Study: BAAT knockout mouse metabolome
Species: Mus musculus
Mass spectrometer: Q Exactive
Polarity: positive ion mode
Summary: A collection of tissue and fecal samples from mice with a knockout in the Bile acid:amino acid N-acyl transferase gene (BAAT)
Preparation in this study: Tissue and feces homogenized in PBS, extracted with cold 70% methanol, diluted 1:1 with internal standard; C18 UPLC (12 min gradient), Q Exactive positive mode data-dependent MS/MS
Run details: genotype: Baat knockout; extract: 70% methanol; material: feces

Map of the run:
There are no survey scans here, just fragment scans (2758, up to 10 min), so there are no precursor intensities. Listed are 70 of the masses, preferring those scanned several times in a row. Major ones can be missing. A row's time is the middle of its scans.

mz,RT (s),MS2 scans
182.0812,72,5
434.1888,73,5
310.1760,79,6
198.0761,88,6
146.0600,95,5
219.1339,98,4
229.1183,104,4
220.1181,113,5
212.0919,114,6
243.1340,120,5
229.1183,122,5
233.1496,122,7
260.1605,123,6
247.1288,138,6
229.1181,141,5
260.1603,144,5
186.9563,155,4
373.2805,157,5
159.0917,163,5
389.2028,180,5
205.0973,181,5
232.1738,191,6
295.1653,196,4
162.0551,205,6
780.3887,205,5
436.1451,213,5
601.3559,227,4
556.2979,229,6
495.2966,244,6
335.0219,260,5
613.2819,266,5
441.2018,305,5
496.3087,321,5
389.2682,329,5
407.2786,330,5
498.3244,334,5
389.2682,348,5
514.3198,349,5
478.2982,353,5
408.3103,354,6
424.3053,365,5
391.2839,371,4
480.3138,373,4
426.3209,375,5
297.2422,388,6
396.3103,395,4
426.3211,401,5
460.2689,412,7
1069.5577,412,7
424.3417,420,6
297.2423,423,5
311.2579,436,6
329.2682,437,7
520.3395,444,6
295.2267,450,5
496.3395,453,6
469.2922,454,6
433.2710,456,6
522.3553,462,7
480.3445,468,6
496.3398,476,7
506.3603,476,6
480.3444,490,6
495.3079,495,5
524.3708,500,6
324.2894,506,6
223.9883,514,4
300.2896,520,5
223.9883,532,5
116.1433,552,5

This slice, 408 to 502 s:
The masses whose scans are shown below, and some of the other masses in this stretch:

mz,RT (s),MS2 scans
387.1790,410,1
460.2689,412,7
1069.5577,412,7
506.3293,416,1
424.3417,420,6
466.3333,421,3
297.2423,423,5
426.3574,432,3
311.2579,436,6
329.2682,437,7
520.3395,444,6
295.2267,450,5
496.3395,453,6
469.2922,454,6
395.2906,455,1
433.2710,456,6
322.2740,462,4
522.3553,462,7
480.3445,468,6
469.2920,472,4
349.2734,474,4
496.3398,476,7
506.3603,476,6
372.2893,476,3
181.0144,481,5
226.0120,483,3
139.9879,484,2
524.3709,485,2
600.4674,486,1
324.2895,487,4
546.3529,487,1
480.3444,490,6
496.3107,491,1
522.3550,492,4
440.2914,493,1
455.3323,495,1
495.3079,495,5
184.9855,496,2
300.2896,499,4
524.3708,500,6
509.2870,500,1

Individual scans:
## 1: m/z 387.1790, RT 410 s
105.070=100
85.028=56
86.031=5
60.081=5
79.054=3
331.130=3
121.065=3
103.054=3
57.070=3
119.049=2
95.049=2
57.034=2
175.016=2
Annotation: C22H27O6+; most likely C22H26O6 as [M+H]+. No structure assigned. Estimated probability 0.71.
Ranked candidates for C22H26O6 [M+H]+:
  Cc1ccc(C2OC3COC(c4ccc(C)cc4)OC3C(C(O)CO)O2)cc1 0.46
  Cc1ccccc1C1OC2COC(c3ccccc3C)OC2C(C(O)CO)O1 0.03
  Cc1ccc(C2OCC(C(O)C(O)C3COC(c4ccc(C)cc4)O3)O2)cc1 0.03
  something else 0.48
Annotated peaks:
  85.028 C4H5O2+
  105.070 C8H9+

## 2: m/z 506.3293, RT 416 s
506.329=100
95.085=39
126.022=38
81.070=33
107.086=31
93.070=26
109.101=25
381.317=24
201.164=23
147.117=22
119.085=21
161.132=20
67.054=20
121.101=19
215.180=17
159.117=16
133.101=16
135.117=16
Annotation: Tentatively 3alpha,7alpha-dihydroxy-5beta-cholestan-26-oyl taurine, CC(CCCC(C)C1CCC2C3C(O)CC4CC(O)CCC4(C)C3CCC12C)C(=O)NCCS(=O)(=O)O or a related isomer (C29H51NO6S, [M+H-2H2O]+). Estimated probability 0.51.
Ranked candidates for C29H51NO6S [M+H-2H2O]+:
  3alpha,7alpha-dihydroxy-5beta-cholestan-26-oyl taurine, CC(CCCC(C)C1CCC2C3C(O)CC4CC(O)CCC4(C)C3CCC12C)C(=O)NCCS(=O)(=O)O 0.39
  something else 0.61
Annotated peaks:
  67.054 C5H7+
  81.070 C6H9+
  93.070 C7H9+
  95.085 C7H11+
  107.086 C8H11+
  109.101 C8H13+
  119.085 C9H11+
  121.101 C9H13+
  126.022 C2H8NO3S+
  133.101 C10H13+
  135.117 C10H15+
  147.117 C11H15+
  159.117 C12H15+
  161.132 C12H17+
  201.164 C15H21+
  215.180 C16H23+
  506.329 C29H48NO4S+ precursor

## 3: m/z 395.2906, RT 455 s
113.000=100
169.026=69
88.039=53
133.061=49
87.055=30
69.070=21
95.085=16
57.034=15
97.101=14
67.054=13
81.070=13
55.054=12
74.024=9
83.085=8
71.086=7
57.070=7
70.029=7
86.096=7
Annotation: C22H39N2O4+; most likely C22H38N2O4 as [M+H]+. No structure assigned. Estimated probability 0.82.
Annotated peaks:
  55.054 C4H7+
  57.034 C3H5O+
  57.070 C4H9+
  67.054 C5H7+
  69.070 C5H9+
  70.029 C3H4NO+
  71.086 C5H11+
  74.024 C2H4NO2+
  81.070 C6H9+
  83.085 C6H11+
  86.096 C5H12N+
  87.055 C3H7N2O+
  88.039 C3H6NO2+
  95.085 C7H11+
  97.101 C7H13+
  133.061 C4H9N2O3+

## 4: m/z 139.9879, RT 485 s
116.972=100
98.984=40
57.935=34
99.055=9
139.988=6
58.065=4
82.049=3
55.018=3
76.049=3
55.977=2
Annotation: Likely inorganic or metal-containing ion. Estimated probability 0.80.

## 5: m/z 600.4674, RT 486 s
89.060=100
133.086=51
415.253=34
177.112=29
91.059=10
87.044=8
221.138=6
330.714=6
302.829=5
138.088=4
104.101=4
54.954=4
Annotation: [M+NH4]+ of C30H62O10; probably Polidocanol, CCCCCCCCCCCCOCCOCCOCCOCCOCCOCCOCCOCCOCCO or a near isomer. Estimated probability 0.84. Likely class: Organooxygen compounds.
Annotated peaks:
  87.044 C4H7O2+
  89.060 C4H9O2+
  133.086 C6H13O3+
  177.112 C8H17O4+
  221.138 C10H21O5+
  415.253 C18H39O10+ (loss of C12H27N)

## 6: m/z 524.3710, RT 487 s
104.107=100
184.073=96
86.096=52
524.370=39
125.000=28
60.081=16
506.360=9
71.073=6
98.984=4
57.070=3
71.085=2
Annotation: [M+H]+ of LPC 18:0, C26H54NO7P (rule-based lipid annotation).
Annotated peaks:
  60.081 C3H10N+
  86.096 C5H12N+
  104.107 C5H14NO+
  125.000 C2H6O4P+
  184.073 C5H15NO4P+
  506.360 C26H53NO6P+ (loss of H2O)
  524.370 C26H55NO7P+ precursor

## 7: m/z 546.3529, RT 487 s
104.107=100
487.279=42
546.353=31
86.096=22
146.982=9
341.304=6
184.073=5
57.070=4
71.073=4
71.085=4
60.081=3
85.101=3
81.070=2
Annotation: Elutes with scan 6, and together they fit one molecule, C26H54NO7P, as [M+H]+ there and [M+Na]+ here. That would make the ion C26H54NNaO7P+.
Annotated peaks:
  57.070 C4H9+
  86.096 C5H12N+
  104.107 C5H14NO+
  146.982 C2H5NaO4P+
  341.304 C21H41O3+
  487.279 C23H45NaO7P+ (loss of C3H9N)
  546.353 C26H54NNaO7P+ precursor

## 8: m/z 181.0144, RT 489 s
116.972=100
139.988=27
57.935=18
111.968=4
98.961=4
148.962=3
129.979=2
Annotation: Likely inorganic or metal-containing ion. Estimated probability 0.80.

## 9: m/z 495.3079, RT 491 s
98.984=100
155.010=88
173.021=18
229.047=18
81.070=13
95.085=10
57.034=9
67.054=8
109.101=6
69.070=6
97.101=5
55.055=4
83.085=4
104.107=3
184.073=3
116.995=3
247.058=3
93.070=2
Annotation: C24H48O8P+; most likely C24H47O8P as [M+H]+. No structure assigned. Estimated probability 0.99.
Annotated peaks:
  55.055 C4H7+
  57.034 C3H5O+
  67.054 C5H7+
  69.070 C5H9+
  81.070 C6H9+
  83.085 C6H11+
  95.085 C7H11+
  97.101 C7H13+
  98.984 H4O4P+
  109.101 C8H13+
  155.010 C3H8O5P+
  173.021 C3H10O6P+
  229.047 C6H14O7P+

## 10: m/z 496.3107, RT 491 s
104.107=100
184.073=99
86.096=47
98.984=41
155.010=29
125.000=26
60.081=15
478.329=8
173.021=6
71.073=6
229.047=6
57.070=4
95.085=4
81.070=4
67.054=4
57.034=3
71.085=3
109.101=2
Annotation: Small ions: 104.107 C5H14NO+, 86.096 C5H12N+, 60.081 C3H10N+. No confident formula. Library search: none.

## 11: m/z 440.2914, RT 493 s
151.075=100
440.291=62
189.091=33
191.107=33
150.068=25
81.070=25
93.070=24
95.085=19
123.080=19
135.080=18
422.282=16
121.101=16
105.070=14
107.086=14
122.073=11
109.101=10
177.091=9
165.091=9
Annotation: Precursor loses H2O to 422.282. Candidate ion formulas, none certain: C24H43NO4P+, score 0.88; C26H38N3O3+, score 0.10. Top candidate: [M+H]+ of C24H42NO4P. Under C24H43NO4P+: assigned product ions: 422.282 C24H41NO3P+, 135.080 C9H11O+, 123.080 C8H11O+, 121.101 C9H13+, 109.101 C8H13+, 107.086 C8H11+, 105.070 C8H9+, 95.085 C7H11+, 93.070 C7H9+, 81.070 C6H9+. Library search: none.

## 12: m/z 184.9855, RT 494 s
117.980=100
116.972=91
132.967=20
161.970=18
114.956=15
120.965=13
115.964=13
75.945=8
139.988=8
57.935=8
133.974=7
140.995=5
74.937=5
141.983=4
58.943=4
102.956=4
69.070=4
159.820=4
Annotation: Likely inorganic or metal-containing ion. Estimated probability 0.80.

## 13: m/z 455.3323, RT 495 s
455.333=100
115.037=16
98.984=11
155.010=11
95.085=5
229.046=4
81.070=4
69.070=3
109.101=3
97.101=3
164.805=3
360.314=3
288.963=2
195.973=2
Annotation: Ion formula probably C24H48NaO6+. Estimated probability 0.65.
Annotated peaks:
  69.070 C5H9+
  81.070 C6H9+
  95.085 C7H11+
  97.101 C7H13+
  109.101 C8H13+
  115.037 C3H8NaO3+
  455.333 C24H48NaO6+ precursor

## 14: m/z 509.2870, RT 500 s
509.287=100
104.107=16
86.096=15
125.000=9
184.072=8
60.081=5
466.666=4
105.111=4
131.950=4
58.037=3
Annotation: Small ions: 104.107 C5H14NO+, 86.096 C5H12N+, 60.081 C3H10N+. No confident formula. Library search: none.

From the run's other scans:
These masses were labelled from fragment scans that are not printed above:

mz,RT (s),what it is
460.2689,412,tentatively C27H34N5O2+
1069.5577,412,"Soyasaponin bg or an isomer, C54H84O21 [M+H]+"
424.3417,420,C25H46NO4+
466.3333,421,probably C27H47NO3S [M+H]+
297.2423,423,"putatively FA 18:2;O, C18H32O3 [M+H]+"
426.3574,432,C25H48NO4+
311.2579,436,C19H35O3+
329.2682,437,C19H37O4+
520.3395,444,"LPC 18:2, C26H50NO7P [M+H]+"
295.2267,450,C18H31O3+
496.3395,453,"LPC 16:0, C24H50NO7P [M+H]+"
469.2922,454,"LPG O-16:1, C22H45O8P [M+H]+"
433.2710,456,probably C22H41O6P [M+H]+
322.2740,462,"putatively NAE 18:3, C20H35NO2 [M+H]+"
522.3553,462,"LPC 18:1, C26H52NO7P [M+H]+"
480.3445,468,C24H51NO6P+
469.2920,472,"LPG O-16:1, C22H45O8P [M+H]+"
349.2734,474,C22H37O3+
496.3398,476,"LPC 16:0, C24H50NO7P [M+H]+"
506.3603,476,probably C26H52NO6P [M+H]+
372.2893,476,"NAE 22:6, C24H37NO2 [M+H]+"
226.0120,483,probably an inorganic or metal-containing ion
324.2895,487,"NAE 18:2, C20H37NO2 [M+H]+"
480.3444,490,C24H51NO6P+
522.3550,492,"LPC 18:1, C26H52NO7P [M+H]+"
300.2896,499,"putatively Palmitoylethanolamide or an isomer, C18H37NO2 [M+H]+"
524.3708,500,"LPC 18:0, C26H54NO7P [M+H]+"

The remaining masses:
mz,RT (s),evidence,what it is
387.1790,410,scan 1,probably C22H26O6 [M+H]+
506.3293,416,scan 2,"tentatively 3alpha,7alpha-dihydroxy-5beta-cholestan-26-oyl taurine or an isomer, C29H51NO6S [M+H-2H2O]+"
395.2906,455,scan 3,probably C22H38N2O4 [M+H]+
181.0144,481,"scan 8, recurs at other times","probably an inorganic or metal-containing ion (perhaps background, or a peak's tail)"
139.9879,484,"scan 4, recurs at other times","probably an inorganic or metal-containing ion (perhaps background, or a peak's tail)"
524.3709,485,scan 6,"LPC 18:0, C26H54NO7P [M+H]+"
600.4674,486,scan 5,"likely Polidocanol or an isomer, C30H62O10 [M+NH4]+, usually a lab contaminant"
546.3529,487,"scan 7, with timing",probably [M+Na]+ of the molecule that gives 524.3709 (LPC 18:0)
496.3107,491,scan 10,unassigned
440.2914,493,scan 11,unassigned
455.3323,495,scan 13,tentatively C24H48NaO6+
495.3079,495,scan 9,probably C24H47O8P [M+H]+
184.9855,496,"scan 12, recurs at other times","probably an inorganic or metal-containing ion (perhaps background, or a peak's tail)"
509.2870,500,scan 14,unassigned

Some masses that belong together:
- At 485 s, 2 masses probably come from one molecule, LPC 18:0 (C26H54NO7P): 524.3709 [M+H]+ and 546.3529 [M+Na]+.